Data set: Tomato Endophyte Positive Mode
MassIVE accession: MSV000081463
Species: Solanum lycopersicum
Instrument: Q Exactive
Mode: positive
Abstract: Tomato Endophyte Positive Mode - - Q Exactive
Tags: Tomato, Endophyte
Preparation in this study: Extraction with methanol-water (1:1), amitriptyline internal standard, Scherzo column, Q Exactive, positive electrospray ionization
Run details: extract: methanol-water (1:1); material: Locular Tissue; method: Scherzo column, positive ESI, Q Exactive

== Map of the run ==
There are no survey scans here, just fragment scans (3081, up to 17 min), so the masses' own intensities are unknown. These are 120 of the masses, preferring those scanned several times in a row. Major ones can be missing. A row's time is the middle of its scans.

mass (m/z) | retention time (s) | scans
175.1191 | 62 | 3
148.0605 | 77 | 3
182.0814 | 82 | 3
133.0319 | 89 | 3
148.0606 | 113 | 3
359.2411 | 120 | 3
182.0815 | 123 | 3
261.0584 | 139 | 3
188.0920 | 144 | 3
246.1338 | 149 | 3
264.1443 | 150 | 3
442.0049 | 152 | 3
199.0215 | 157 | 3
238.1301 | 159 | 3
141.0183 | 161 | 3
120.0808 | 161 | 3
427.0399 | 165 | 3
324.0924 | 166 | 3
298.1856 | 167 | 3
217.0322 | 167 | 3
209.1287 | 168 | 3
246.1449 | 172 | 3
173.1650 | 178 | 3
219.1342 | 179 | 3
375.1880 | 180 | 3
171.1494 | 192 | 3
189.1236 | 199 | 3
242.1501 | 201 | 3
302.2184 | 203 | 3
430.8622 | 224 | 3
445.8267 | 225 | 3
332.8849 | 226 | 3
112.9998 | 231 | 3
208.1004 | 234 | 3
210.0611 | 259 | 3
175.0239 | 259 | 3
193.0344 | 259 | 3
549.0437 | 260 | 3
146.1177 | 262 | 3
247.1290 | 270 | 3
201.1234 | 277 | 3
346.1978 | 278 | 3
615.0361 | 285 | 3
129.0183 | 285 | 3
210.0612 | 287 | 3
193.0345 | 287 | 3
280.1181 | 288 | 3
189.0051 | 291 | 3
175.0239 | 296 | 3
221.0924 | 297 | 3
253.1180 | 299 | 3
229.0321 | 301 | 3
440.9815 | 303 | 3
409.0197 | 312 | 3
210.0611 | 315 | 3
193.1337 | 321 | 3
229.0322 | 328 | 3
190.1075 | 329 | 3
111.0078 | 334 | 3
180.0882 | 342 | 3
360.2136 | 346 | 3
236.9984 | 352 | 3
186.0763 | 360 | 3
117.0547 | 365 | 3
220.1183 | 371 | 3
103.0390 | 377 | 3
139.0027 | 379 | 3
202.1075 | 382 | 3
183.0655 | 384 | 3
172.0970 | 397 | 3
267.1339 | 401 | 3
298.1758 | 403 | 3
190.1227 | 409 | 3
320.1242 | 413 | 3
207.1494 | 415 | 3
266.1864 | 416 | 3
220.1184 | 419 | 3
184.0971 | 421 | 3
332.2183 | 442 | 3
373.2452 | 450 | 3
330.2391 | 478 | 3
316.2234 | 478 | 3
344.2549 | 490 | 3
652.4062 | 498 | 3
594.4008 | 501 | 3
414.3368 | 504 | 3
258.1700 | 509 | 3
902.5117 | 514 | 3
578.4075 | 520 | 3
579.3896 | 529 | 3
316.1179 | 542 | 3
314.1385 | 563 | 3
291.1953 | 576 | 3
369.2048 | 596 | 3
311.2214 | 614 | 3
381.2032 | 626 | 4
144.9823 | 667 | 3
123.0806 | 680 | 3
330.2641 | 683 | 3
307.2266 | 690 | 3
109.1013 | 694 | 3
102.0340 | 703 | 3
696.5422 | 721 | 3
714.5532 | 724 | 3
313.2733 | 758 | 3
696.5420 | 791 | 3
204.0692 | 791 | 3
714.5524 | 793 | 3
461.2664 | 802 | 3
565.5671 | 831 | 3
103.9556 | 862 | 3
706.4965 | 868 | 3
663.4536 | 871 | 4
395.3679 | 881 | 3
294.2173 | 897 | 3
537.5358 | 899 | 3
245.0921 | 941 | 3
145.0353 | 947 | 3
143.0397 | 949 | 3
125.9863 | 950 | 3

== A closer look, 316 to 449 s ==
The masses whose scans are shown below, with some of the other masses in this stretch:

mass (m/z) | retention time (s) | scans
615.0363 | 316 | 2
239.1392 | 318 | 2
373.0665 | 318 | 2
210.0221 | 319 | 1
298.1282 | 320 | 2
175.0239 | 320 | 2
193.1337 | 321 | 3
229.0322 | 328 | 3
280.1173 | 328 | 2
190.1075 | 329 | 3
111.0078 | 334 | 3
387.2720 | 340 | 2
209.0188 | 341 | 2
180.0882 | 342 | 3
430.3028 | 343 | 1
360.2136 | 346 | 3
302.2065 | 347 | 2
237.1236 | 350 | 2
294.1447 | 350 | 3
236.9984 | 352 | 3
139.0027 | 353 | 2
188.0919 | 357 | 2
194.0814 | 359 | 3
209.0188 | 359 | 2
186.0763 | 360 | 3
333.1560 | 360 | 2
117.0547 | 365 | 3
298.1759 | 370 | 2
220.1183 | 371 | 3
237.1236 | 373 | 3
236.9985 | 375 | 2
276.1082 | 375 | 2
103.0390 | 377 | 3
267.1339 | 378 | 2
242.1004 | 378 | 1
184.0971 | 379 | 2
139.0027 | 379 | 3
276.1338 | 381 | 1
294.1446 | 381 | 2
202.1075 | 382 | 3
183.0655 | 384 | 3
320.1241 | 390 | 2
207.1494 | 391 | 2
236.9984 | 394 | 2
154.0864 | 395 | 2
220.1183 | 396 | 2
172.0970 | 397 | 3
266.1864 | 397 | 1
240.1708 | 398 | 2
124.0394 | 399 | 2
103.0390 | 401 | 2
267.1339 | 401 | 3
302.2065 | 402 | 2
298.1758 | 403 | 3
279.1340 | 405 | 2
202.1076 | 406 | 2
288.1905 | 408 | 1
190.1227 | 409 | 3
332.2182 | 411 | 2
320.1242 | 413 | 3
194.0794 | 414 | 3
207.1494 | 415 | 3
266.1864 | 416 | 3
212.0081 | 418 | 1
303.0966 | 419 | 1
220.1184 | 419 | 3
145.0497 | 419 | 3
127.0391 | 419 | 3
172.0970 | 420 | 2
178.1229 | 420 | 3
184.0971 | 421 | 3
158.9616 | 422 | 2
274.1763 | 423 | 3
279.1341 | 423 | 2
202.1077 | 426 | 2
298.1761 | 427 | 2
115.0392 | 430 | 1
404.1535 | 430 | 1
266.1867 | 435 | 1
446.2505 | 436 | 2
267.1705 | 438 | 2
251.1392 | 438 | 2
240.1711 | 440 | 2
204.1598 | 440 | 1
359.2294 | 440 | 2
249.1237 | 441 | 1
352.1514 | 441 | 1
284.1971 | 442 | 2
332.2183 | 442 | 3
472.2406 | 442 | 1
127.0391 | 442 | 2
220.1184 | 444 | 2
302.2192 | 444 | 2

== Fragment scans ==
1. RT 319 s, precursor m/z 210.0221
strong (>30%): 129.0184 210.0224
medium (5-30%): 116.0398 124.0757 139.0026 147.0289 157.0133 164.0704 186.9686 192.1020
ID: Best ion formula, uncertain: C4H11NaO6P+. What was isolated is the M+1 isotope of that ion.

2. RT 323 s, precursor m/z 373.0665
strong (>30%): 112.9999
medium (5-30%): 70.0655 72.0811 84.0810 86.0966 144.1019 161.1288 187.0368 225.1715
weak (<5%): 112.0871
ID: Small ions: 161.1288 C7H17N2O2+, 144.1019 C7H14NO2+, 86.0966 C5H12N+, 84.0810 C5H10N+, 72.0811 C4H10N+, 70.0655 C4H8N+. Commonly read as 86.0966 (leucine or isoleucine immonium), 70.0655 (proline immonium), though other structures fit. No formula scored well. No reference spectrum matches.

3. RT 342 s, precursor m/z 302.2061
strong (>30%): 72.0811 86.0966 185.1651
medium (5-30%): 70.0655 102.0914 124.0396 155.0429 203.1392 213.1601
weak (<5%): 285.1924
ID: [M+H]+ of C14H27N3O4; a weak lead is Ile-Val-Ala, CCC(C)C(N)C(=O)NC(C(=O)NC(C)C(=O)O)C(C)C or something close to it. (p = 0.51). Likely class: Polypeptides.
Peaks:
  m/z 70.0655 C4H8N+
  m/z 72.0811 C4H10N+
  m/z 86.0966 C5H12N+
  m/z 102.0914 C5H12NO+
  m/z 124.0396 C6H6NO2+
  m/z 185.1651 C10H21N2O+
  m/z 203.1392 C9H19N2O3+ loss of C5H9NO
  m/z 213.1601 C11H21N2O2+ loss of C3H7NO2
Structure candidates for C14H27N3O4 [M+H]+, most likely first:
  Ile-Val-Ala, CCC(C)C(N)C(=O)NC(C(=O)NC(C)C(=O)O)C(C)C 12%
  Val-Ile-Ala, CCC(C)C(NC(=O)C(N)C(C)C)C(=O)NC(C)C(=O)O 4%
  Leu-Val-Ala, CC(C)CC(N)C(=O)NC(C(=O)NC(C)C(=O)O)C(C)C 3%
  other 81%

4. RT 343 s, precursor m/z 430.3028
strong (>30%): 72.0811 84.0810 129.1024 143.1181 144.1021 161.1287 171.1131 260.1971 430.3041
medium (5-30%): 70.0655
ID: Best ion formula, uncertain: C20H40N5O5+. (p = 0.85).
Peaks:
  m/z 70.0655 C4H8N+
  m/z 72.0811 C4H10N+
  m/z 84.0810 C5H10N+
  m/z 129.1024 C6H13N2O+
  m/z 143.1181 C7H15N2O+
  m/z 144.1021 C7H14NO2+
  m/z 161.1287 C7H17N2O2+
  m/z 171.1131 C8H15N2O2+
  m/z 260.1971 C12H26N3O3+
  m/z 430.3041 C20H40N5O5+ (precursor)

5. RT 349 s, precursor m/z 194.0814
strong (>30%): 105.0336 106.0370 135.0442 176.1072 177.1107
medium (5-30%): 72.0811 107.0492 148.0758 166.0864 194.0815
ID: Likely formula C10H11NO3 ([M+H]+, ion C10H12NO3+). (p = 0.76).
Peaks:
  m/z 105.0336 C7H5O+ loss of C3H7NO2
  m/z 107.0492 C7H7O+ loss of C3H5NO2
  m/z 135.0442 C8H7O2+ loss of C2H5NO
  m/z 148.0758 C9H10NO+ loss of CH2O2
  m/z 166.0864 C9H12NO2+ loss of CO
  m/z 194.0815 C10H12NO3+ (precursor)
Structure candidates for C10H11NO3 [M+H]+, most likely first:
  Betamipron, O=C(O)CCNC(=O)c1ccccc1 17%
  N-Benzoyl-DL-alanine, CC(NC(=O)c1ccccc1)C(=O)O 6%
  other 77%

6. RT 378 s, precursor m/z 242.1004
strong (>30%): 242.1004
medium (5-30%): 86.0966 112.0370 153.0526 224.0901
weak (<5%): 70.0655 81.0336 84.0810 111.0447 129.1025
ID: [M+Na]+ of C9H17NO5; a weak lead is pantothenic acid, CC(C)(CO)C(O)C(=O)NCCC(=O)O or something close to it. (p = 0.58).
Peaks:
  m/z 70.0655 C4H8N+
  m/z 81.0336 C5H5O+
  m/z 84.0810 C5H10N+
  m/z 86.0966 C5H12N+
  m/z 111.0447 C6H7O2+
  m/z 112.0370 C3H7NNaO2+
  m/z 153.0526 C6H10NaO3+ loss of C3H7NO2
  m/z 224.0901 C9H15NNaO4+ loss of H2O
  m/z 242.1004 C9H17NNaO5+ (precursor)
Structure candidates for C9H17NO5 [M+Na]+, most likely first:
  pantothenic acid, CC(C)(CO)C(O)C(=O)NCCC(=O)O 27%
  other 73%

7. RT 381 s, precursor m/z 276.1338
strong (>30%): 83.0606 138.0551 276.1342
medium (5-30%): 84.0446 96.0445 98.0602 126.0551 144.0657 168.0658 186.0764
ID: Best ion formula, uncertain: C14H18N3O3+. Another ion of the same compound would help confirm this. (p = 0.71).
Peaks:
  m/z 83.0606 C4H7N2+
  m/z 84.0446 C4H6NO+
  m/z 96.0445 C5H6NO+
  m/z 98.0602 C5H8NO+
  m/z 126.0551 C6H8NO2+
  m/z 138.0551 C7H8NO2+
  m/z 144.0657 C6H10NO3+
  m/z 168.0658 C8H10NO3+
  m/z 276.1342 C14H18N3O3+ (precursor)

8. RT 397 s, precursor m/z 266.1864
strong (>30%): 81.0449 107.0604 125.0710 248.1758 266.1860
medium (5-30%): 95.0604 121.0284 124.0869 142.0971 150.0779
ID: Best ion formula, uncertain: C14H24N3O2+. A better scan would help confirm this. (p = 0.71).
Peaks:
  m/z 81.0449 C4H5N2+
  m/z 95.0604 C5H7N2+
  m/z 107.0604 C6H7N2+
  m/z 121.0284 C7H5O2+
  m/z 124.0869 C6H10N3+
  m/z 125.0710 C6H9N2O+
  m/z 142.0971 C6H12N3O+
  m/z 248.1758 C14H22N3O+ loss of H2O
  m/z 266.1860 C14H24N3O2+ (precursor)

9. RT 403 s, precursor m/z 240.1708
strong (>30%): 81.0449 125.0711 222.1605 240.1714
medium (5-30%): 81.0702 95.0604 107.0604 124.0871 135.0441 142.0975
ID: Likely CCCCCC(=O)NC(CO)Cc1cnc[nH]1 (C12H21N3O2, [M+H]+). (p = 0.73). Likely class: Fatty Acyls.
Peaks:
  m/z 81.0449 C4H5N2+ from *Cc1cnc[nH]1
  m/z 81.0702 C6H9+
  m/z 95.0604 C5H7N2+
  m/z 107.0604 C6H7N2+
  m/z 124.0871 C6H10N3+
  m/z 125.0711 C6H9N2O+ from *C(CO)Cc1cnc[nH]1
  m/z 142.0975 C6H12N3O+ from *NC(CO)Cc1cnc[nH]1
  m/z 222.1605 C12H20N3O+ loss of H2O
  m/z 240.1714 C12H22N3O2+ (precursor)
Structure candidates for C12H21N3O2 [M+H]+, most likely first:
  CCCCCC(=O)NC(CO)Cc1cnc[nH]1 73%
  other 27%

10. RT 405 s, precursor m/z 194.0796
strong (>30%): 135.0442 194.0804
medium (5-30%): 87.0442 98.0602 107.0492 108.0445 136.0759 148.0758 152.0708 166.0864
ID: Best ion formula, uncertain: C8H13NNaO3+. Another ion of the same compound would help confirm this. (p = 0.89).
Peaks:
  m/z 87.0442 C4H7O2+
  m/z 98.0602 C5H8NO+ loss of C3H5NaO2
  m/z 107.0492 C7H7O+
  m/z 108.0445 C6H6NO+
  m/z 135.0442 C8H7O2+
  m/z 136.0759 C8H10NO+
  m/z 152.0708 C8H10NO2+
  m/z 194.0804 C8H13NNaO3+ (precursor)

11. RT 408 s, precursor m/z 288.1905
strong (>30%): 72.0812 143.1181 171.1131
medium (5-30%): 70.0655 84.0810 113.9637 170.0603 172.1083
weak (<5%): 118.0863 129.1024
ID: [M+H]+ of C13H25N3O4; a weak lead is Ala-Val-Val, CC(N)C(=O)NC(C(=O)NC(C(=O)O)C(C)C)C(C)C or something close to it. (p = 0.69). Likely class: Polypeptides.
Peaks:
  m/z 70.0655 C4H8N+
  m/z 72.0812 C4H10N+
  m/z 84.0810 C5H10N+
  m/z 118.0863 C5H12NO2+
  m/z 129.1024 C6H13N2O+
  m/z 143.1181 C7H15N2O+
  m/z 171.1131 C8H15N2O2+
  m/z 172.1083 C7H14N3O2+

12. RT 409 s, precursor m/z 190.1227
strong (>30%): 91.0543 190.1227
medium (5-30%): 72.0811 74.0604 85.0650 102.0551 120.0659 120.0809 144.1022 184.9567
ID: Best ion formula, uncertain: C12H16NO+. (p = 0.70).
Peaks:
  m/z 72.0811 C4H10N+
  m/z 74.0604 C3H8NO+
  m/z 85.0650 C5H9O+
  m/z 91.0543 C7H7+ loss of C5H9NO
  m/z 120.0809 C8H10N+ loss of C4H6O
  m/z 190.1227 C12H16NO+ (precursor)

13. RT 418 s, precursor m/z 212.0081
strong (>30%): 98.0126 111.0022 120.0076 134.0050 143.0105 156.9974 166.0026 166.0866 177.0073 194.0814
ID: Precursor loses CH2O2 to 166.0026. No formula scored well. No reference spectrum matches.

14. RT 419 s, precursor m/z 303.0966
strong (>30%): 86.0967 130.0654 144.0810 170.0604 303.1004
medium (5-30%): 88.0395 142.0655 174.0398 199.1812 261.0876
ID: Ranked ion formulas (unconfirmed): C15H15N2O5+, score 0.70. Top candidate: [M+H]+ of C15H14N2O5. Under C15H15N2O5+: peaks explained: 261.0876 C13H13N2O4+, 174.0398 C6H8NO5+, 170.0604 C11H8NO+, 144.0810 C10H10N+, 142.0655 C10H8N+, 130.0654 C9H8N+, 88.0395 C3H6NO2+. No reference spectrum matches.

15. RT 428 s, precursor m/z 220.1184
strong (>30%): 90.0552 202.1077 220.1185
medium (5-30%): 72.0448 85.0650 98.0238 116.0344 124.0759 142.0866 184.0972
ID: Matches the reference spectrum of pantothenic acid. Formula C9H17NO5, ion [M+H]+, structure CC(C)(CO)C(O)C(=O)NCCC(=O)O. Class: Organic oxygen compounds > Organooxygen compounds.
Peaks:
  m/z 72.0448 C3H6NO+
  m/z 85.0650 C5H9O+
  m/z 90.0552 C3H8NO2+
  m/z 98.0238 C4H4NO2+
  m/z 116.0344 C4H6NO3+ from *C(=O)NCCC(=O)O
  m/z 124.0759 C7H10NO+
  m/z 142.0866 C7H12NO2+ loss of C2H6O3
  m/z 184.0972 C9H14NO3+ loss of 2 H2O
  m/z 202.1077 C9H16NO4+ loss of H2O
  m/z 220.1185 C9H18NO5+ (precursor)

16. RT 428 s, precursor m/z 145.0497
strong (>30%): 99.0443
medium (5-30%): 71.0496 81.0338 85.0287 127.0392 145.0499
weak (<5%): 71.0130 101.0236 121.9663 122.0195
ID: Ion formula C6H9O4+; adduct and structure open. (p = 1.00).
Peaks:
  m/z 71.0496 C4H7O+ loss of C2H2O3
  m/z 81.0338 C5H5O+ loss of CH2O2 + H2O
  m/z 85.0287 C4H5O2+ loss of C2H4O2
  m/z 99.0443 C5H7O2+ loss of CH2O2
  m/z 127.0392 C6H7O3+ loss of H2O
  m/z 145.0499 C6H9O4+ (precursor)

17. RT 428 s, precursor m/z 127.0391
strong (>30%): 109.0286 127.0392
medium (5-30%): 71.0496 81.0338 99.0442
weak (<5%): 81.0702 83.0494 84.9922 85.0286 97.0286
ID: Ion formula C6H7O3+; adduct and structure open. (p = 1.00).
Peaks:
  m/z 71.0496 C4H7O+ loss of C2O2
  m/z 81.0338 C5H5O+ loss of CH2O2
  m/z 84.9922 C3HO3+ loss of C3H6
  m/z 85.0286 C4H5O2+ loss of C2H2O
  m/z 99.0442 C5H7O2+ loss of CO
  m/z 109.0286 C6H5O2+ loss of H2O
  m/z 127.0392 C6H7O3+ (precursor)

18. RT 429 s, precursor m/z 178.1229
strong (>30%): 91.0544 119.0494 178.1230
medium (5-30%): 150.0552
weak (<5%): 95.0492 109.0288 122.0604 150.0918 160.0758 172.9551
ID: Ion formula C11H16NO+; adduct and structure open. (p = 1.00).
Peaks:
  m/z 91.0544 C7H7+ loss of C4H9NO
  m/z 119.0494 C8H7O+ loss of C3H9N
  m/z 122.0604 C7H8NO+ loss of C4H8
  m/z 178.1230 C11H16NO+ (precursor)

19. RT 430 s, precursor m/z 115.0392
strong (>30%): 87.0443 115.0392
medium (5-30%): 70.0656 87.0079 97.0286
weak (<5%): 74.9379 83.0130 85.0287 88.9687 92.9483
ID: Ion formula C5H7O3+; adduct and structure open. (p = 1.00).
Peaks:
  m/z 83.0130 C4H3O2+ loss of CH4O
  m/z 87.0079 C3H3O3+ loss of C2H4
  m/z 87.0443 C4H7O2+ loss of CO
  m/z 97.0286 C5H5O2+ loss of H2O
  m/z 115.0392 C5H7O3+ (precursor)

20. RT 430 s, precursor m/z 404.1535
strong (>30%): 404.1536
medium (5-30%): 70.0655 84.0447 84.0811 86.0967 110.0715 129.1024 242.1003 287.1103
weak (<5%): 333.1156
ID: Precursor loses C6H10O5 to 242.1003. Small ions: 129.1024 C6H13N2O+, 110.0715 C5H8N3+, 86.0967 C5H12N+, 84.0811 C5H10N+, 84.0447 C4H6NO+, 70.0655 C4H8N+. Commonly read as 110.0715 (histidine immonium), 86.0967 (leucine or isoleucine immonium), 84.0811 (lysine or pipecolate immonium), though other structures fit. No formula scored well. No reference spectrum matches.

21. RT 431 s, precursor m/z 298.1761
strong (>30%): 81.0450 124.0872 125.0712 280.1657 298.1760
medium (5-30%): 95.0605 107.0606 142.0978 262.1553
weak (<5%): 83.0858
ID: Likely formula C14H23N3O4 ([M+H]+, ion C14H24N3O4+). (p = 0.85).
Peaks:
  m/z 81.0450 C4H5N2+
  m/z 95.0605 C5H7N2+
  m/z 107.0606 C6H7N2+
  m/z 124.0872 C6H10N3+
  m/z 125.0712 C6H9N2O+
  m/z 142.0978 C6H12N3O+
  m/z 262.1553 C14H20N3O2+ loss of 2 H2O
  m/z 280.1657 C14H22N3O3+ loss of H2O
  m/z 298.1760 C14H24N3O4+ (precursor)
Structure candidates for C14H23N3O4 [M+H]+, most likely first:
  O=C(O)CCCCCCC(=O)NC(CO)Cc1cnc[nH]1 (in silico) 17%
  other 83%

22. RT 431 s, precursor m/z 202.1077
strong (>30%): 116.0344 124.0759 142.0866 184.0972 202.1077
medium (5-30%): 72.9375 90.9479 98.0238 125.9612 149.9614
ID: Ion formula C9H16NO4+; adduct and structure open. (p = 0.99).
Peaks:
  m/z 98.0238 C4H4NO2+
  m/z 116.0344 C4H6NO3+ loss of C5H10O
  m/z 124.0759 C7H10NO+ loss of C2H6O3
  m/z 142.0866 C7H12NO2+ loss of C2H4O2
  m/z 184.0972 C9H14NO3+ loss of H2O
  m/z 202.1077 C9H16NO4+ (precursor)
Structure candidates for C9H17NO5 [M+H-H2O]+, most likely first:
  pantothenic acid, CC(C)(CO)C(O)C(=O)NCCC(=O)O 18%
  other 82%

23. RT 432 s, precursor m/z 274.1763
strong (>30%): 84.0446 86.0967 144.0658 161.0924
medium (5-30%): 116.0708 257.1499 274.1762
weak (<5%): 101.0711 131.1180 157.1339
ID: Likely formula C12H23N3O4 ([M+H]+, ion C12H24N3O4+). (p = 1.00). Likely class: Carboxylic acids and derivatives.
Peaks:
  m/z 84.0446 C4H6NO+
  m/z 86.0967 C5H12N+
  m/z 116.0708 C5H10NO2+
  m/z 131.1180 C6H15N2O+
  m/z 144.0658 C6H10NO3+
  m/z 161.0924 C6H13N2O3+
  m/z 257.1499 C12H21N2O4+ loss of NH3
  m/z 274.1762 C12H24N3O4+ (precursor)
Structure candidates for C12H23N3O4 [M+H]+, most likely first:
  COC(=O)C(CCC(N)=O)NC(=O)C(N)CC(C)C (in silico) 13%
  CCC(C)C(N)C(=O)NC(CCC(N)=O)C(=O)OC (in silico) 5%
  other 82%

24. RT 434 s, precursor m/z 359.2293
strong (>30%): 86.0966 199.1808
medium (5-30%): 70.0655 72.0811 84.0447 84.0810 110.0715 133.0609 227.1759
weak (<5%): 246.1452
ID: Likely formula C16H30N4O5 ([M+H]+, ion C16H31N4O5+). (p = 0.96). Likely class: Polypeptides.
Peaks:
  m/z 70.0655 C4H8N+
  m/z 72.0811 C4H10N+
  m/z 84.0447 C4H6NO+
  m/z 84.0810 C5H10N+
  m/z 86.0966 C5H12N+
  m/z 110.0715 C5H8N3+
  m/z 133.0609 C4H9N2O3+
  m/z 199.1808 C11H23N2O+
  m/z 227.1759 C12H23N2O2+
  m/z 246.1452 C10H20N3O4+

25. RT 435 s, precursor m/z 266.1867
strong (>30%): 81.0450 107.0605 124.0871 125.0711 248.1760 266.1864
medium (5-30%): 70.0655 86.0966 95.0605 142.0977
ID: Best ion formula, uncertain: C14H24N3O2+. A better scan would help confirm this. (p = 0.90).
Peaks:
  m/z 70.0655 C4H8N+
  m/z 81.0450 C4H5N2+
  m/z 86.0966 C5H12N+
  m/z 95.0605 C5H7N2+
  m/z 107.0605 C6H7N2+
  m/z 124.0871 C6H10N3+
  m/z 125.0711 C6H9N2O+
  m/z 142.0977 C6H12N3O+
  m/z 248.1760 C14H22N3O+ loss of H2O
  m/z 266.1864 C14H24N3O2+ (precursor)

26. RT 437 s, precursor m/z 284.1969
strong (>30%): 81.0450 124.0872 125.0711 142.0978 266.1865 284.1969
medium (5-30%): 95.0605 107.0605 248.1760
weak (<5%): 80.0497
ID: Ion formula C14H26N3O3+; adduct and structure open. (p = 1.00).
Peaks:
  m/z 81.0450 C4H5N2+
  m/z 95.0605 C5H7N2+
  m/z 107.0605 C6H7N2+
  m/z 124.0872 C6H10N3+
  m/z 125.0711 C6H9N2O+
  m/z 142.0978 C6H12N3O+
  m/z 248.1760 C14H22N3O+ loss of 2 H2O
  m/z 266.1865 C14H24N3O2+ loss of H2O
  m/z 284.1969 C14H26N3O3+ (precursor)

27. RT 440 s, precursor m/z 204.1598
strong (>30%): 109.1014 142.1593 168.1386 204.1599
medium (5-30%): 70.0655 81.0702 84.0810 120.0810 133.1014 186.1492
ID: Ion formula C10H22NO3+; adduct and structure open. (p = 0.99).
Peaks:
  m/z 70.0655 C4H8N+
  m/z 81.0702 C6H9+
  m/z 84.0810 C5H10N+
  m/z 109.1014 C8H13+
  m/z 120.0810 C8H10N+
  m/z 133.1014 C10H13+
  m/z 142.1593 C9H20N+ loss of CH2O3
  m/z 168.1386 C10H18NO+ loss of 2 H2O
  m/z 186.1492 C10H20NO2+ loss of H2O
  m/z 204.1599 C10H22NO3+ (precursor)

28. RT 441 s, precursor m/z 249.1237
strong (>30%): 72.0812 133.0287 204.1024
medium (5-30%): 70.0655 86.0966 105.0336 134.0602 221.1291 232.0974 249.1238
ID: Ion formula C13H17N2O3+; adduct and structure open. (p = 0.98).
Peaks:
  m/z 70.0655 C4H8N+
  m/z 72.0812 C4H10N+
  m/z 86.0966 C5H12N+
  m/z 105.0336 C7H5O+
  m/z 133.0287 C8H5O2+
  m/z 134.0602 C8H8NO+
  m/z 204.1024 C12H14NO2+ loss of CH3NO
  m/z 221.1291 C12H17N2O2+ loss of CO
  m/z 232.0974 C13H14NO3+ loss of NH3
  m/z 249.1238 C13H17N2O3+ (precursor)
Structure candidates for C13H16N2O3 [M+H]+, most likely first:
  NCCCCNC(=O)C=CC1=CC(=O)C(=O)C=C1 (in silico) 17%
  other 83%

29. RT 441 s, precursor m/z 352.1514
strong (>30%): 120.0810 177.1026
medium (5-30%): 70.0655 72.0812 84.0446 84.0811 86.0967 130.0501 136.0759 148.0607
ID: Likely formula C16H21N3O6 ([M+H]+, ion C16H22N3O6+). (p = 0.99).
Peaks:
  m/z 70.0655 C4H8N+
  m/z 72.0812 C4H10N+
  m/z 84.0446 C4H6NO+
  m/z 84.0811 C5H10N+
  m/z 86.0967 C5H12N+
  m/z 120.0810 C8H10N+
  m/z 130.0501 C5H8NO3+
  m/z 136.0759 C8H10NO+
  m/z 148.0607 C5H10NO4+
  m/z 177.1026 C10H13N2O+
Structure candidates for C16H21N3O6 [M+H]+, most likely first:
  Gly-Phe-Glu, NCC(=O)NC(Cc1ccccc1)C(=O)NC(CCC(=O)O)C(=O)O 6%
  Phe-Gly-Glu, NC(Cc1ccccc1)C(=O)NCC(=O)NC(CCC(=O)O)C(=O)O 5%
  other 89%

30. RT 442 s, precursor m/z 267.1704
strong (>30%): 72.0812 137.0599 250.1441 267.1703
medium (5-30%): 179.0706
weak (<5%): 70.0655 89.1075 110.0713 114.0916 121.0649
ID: Likely formula C14H22N2O3 ([M+H]+, ion C14H23N2O3+). (p = 1.00). Likely class: Phenols.
Peaks:
  m/z 72.0812 C4H10N+
  m/z 137.0599 C8H9O2+
  m/z 179.0706 C10H11O3+ loss of C4H12N2
  m/z 250.1441 C14H20NO3+ loss of NH3
  m/z 267.1703 C14H23N2O3+ (precursor)
Structure candidates for C14H22N2O3 [M+H]+, most likely first:
  COc1cc(CCC(=O)NCCCCN)ccc1O 59%
  other 41%

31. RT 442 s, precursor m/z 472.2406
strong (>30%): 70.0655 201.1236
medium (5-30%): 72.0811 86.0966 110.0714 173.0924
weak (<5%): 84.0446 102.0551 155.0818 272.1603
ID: Likely formula C20H33N5O8 ([M+H]+, ion C20H34N5O8+). (p = 0.93). Likely class: Polypeptides.
Peaks:
  m/z 70.0655 C4H8N+
  m/z 72.0811 C4H10N+
  m/z 84.0446 C4H6NO+
  m/z 86.0966 C5H12N+
  m/z 102.0551 C4H8NO2+
  m/z 110.0714 C5H8N3+
  m/z 155.0818 C7H11N2O2+
  m/z 173.0924 C7H13N2O3+
  m/z 201.1236 C9H17N2O3+
  m/z 272.1603 C12H22N3O4+

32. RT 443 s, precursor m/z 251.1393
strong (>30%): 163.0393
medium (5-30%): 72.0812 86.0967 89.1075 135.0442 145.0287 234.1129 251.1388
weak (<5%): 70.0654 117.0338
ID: [M+H]+, C13H18N2O3, NCCCCNC(=O)C=Cc1ccc(O)c(O)c1, Caffeoyl putrescin [level 2] Isomers are not excluded.
Peaks:
  m/z 70.0654 C4H8N+
  m/z 72.0812 C4H10N+ from *CCCCN
  m/z 89.1075 C4H13N2+ from *NCCCCN
  m/z 117.0338 C8H5O+
  m/z 135.0442 C8H7O2+ from *C=Cc1ccc(O)c(O)c1
  m/z 163.0393 C9H7O3+ caffeoyl acylium
  m/z 234.1129 C13H16NO3+ loss of NH3
  m/z 251.1388 C13H19N2O3+ (precursor)

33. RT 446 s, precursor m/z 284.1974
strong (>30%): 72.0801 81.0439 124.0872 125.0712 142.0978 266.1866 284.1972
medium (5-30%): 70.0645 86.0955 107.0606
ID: Likely formula C14H25N3O3 ([M+H]+, ion C14H26N3O3+). (p = 0.94).
Peaks:
  m/z 70.0645 C4H8N+
  m/z 72.0801 C4H10N+
  m/z 81.0439 C4H5N2+
  m/z 107.0606 C6H7N2+
  m/z 124.0872 C6H10N3+
  m/z 125.0712 C6H9N2O+
  m/z 142.0978 C6H12N3O+
  m/z 266.1866 C14H24N3O2+ loss of H2O
  m/z 284.1972 C14H26N3O3+ (precursor)
Structure candidates for C14H25N3O3 [M+H]+, most likely first:
  CCCCCC(O)CC(=O)NC(CO)Cc1cnc[nH]1 (in silico) 7%
  CCC(O)CCCCC(=O)NC(CO)Cc1cnc[nH]1 (in silico) 3%
  O=C(CCCCCCCO)NC(CO)Cc1cnc[nH]1 (in silico) 3%
  other 87%

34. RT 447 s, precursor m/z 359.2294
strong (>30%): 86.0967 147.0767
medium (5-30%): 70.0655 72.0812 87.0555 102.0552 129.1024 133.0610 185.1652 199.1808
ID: Likely formula C16H30N4O5 ([M+H]+, ion C16H31N4O5+). (p = 0.96).
Peaks:
  m/z 70.0655 C4H8N+
  m/z 72.0812 C4H10N+
  m/z 86.0967 C5H12N+
  m/z 87.0555 C3H7N2O+
  m/z 102.0552 C4H8NO2+
  m/z 129.1024 C6H13N2O+
  m/z 133.0610 C4H9N2O3+
  m/z 147.0767 C5H11N2O3+
  m/z 185.1652 C10H21N2O+
  m/z 199.1808 C11H23N2O+

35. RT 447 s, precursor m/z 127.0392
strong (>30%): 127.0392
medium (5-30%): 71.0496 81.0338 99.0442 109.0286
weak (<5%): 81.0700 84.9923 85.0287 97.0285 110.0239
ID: Ion formula C6H7O3+; adduct and structure open. Possibly formed in the source. (p = 1.00).
Peaks:
  m/z 71.0496 C4H7O+ loss of C2O2
  m/z 81.0338 C5H5O+ loss of CH2O2
  m/z 84.9923 C3HO3+ loss of C3H6
  m/z 85.0287 C4H5O2+ loss of C2H2O
  m/z 97.0285 C5H5O2+ loss of CH2O
  m/z 99.0442 C5H7O2+ loss of CO
  m/z 109.0286 C6H5O2+ loss of H2O
  m/z 127.0392 C6H7O3+ (precursor)

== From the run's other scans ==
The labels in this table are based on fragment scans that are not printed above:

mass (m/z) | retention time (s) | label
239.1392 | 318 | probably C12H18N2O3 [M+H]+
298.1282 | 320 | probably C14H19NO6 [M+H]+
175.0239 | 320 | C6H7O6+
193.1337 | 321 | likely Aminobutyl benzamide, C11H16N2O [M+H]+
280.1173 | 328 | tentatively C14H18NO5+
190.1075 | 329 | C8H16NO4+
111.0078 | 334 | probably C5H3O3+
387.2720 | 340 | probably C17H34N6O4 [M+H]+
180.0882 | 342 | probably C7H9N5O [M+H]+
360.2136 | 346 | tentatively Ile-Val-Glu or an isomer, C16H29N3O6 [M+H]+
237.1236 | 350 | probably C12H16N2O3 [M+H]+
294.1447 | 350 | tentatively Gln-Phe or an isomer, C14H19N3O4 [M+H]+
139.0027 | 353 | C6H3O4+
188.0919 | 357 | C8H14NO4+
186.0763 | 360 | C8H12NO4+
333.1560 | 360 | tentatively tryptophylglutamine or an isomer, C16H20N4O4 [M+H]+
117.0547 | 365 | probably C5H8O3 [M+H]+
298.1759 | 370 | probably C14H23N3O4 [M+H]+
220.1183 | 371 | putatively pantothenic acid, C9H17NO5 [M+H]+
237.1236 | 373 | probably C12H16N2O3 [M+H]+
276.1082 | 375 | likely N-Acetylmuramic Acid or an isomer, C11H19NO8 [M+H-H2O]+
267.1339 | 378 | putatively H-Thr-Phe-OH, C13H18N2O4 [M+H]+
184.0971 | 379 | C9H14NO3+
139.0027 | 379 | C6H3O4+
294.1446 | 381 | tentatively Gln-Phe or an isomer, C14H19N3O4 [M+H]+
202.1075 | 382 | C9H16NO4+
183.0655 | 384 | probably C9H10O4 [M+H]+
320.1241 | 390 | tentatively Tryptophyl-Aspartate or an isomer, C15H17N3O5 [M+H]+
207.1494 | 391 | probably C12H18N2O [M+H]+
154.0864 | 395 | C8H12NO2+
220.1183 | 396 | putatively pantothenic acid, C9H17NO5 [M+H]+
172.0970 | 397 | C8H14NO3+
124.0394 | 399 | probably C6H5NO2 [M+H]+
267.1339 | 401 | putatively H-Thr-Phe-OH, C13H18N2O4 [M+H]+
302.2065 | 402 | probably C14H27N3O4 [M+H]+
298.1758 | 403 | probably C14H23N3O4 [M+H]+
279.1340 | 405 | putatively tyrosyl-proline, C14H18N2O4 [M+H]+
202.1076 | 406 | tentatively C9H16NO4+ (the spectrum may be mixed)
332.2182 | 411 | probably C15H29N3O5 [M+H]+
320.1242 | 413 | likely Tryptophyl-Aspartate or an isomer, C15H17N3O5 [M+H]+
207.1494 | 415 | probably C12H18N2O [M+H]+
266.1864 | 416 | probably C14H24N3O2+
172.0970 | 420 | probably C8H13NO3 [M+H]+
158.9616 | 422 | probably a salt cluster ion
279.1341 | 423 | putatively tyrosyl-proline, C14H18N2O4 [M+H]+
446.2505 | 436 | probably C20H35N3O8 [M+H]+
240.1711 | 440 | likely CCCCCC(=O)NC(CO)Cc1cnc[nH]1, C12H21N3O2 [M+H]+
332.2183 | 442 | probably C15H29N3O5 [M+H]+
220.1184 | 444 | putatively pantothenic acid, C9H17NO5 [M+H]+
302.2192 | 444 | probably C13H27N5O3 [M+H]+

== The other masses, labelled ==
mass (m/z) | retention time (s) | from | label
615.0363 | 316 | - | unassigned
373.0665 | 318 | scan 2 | unassigned
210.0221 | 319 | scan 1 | perhaps an isotope peak of C4H11NaO6P+
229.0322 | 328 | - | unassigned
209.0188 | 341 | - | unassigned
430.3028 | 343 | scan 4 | tentatively C20H40N5O5+
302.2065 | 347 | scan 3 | tentatively Ile-Val-Ala or an isomer, C14H27N3O4 [M+H]+
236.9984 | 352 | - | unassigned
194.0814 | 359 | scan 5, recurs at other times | probably C10H11NO3 [M+H]+ (perhaps background, or a peak's tail)
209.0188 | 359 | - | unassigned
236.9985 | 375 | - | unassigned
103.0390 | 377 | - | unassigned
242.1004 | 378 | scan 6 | tentatively pantothenic acid or an isomer, C9H17NO5 [M+Na]+
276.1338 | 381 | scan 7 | tentatively C14H18N3O3+
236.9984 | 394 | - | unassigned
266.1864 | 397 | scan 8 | tentatively C14H24N3O2+
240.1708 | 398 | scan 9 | likely CCCCCC(=O)NC(CO)Cc1cnc[nH]1, C12H21N3O2 [M+H]+
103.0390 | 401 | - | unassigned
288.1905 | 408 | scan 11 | tentatively Ala-Val-Val or an isomer, C13H25N3O4 [M+H]+
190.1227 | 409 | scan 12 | tentatively C12H16NO+
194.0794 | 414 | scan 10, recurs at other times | tentatively C8H13NNaO3+ (perhaps background, or a peak's tail)
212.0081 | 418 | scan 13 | unassigned
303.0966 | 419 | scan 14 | unassigned
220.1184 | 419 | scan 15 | putatively pantothenic acid, C9H17NO5 [M+H]+
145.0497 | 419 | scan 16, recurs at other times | C6H9O4+ (perhaps background, or a peak's tail)
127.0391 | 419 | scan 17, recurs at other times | C6H7O3+ (perhaps background, or a peak's tail)
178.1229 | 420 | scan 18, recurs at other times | C11H16NO+ (perhaps background, or a peak's tail)
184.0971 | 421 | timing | probably [M+H-2H2O]+ of the molecule that gives 220.1184 (putatively pantothenic acid)
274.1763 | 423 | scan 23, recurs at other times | probably C12H23N3O4 [M+H]+ (perhaps background, or a peak's tail)
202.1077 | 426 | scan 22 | C9H16NO4+
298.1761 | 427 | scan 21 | probably C14H23N3O4 [M+H]+
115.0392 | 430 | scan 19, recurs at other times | C5H7O3+ (perhaps background, or a peak's tail)
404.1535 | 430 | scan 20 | unassigned
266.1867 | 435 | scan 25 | tentatively C14H24N3O2+
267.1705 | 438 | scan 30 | probably C14H22N2O3 [M+H]+
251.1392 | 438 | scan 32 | putatively Caffeoyl putrescin, C13H18N2O3 [M+H]+
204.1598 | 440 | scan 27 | C10H22NO3+
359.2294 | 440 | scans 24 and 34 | probably C16H30N4O5 [M+H]+
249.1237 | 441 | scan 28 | C13H17N2O3+
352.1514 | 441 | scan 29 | probably C16H21N3O6 [M+H]+
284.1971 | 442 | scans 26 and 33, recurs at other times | probably C14H25N3O3 [M+H]+ (perhaps background, or a peak's tail)
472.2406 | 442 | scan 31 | probably C20H33N5O8 [M+H]+
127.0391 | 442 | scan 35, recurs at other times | C6H7O3+ (perhaps background, or a peak's tail)

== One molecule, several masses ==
- At 419 s, 2 masses probably come from one molecule, putatively pantothenic acid (C9H17NO5): 220.1184 [M+H]+ and 184.0971 [M+H-2H2O]+.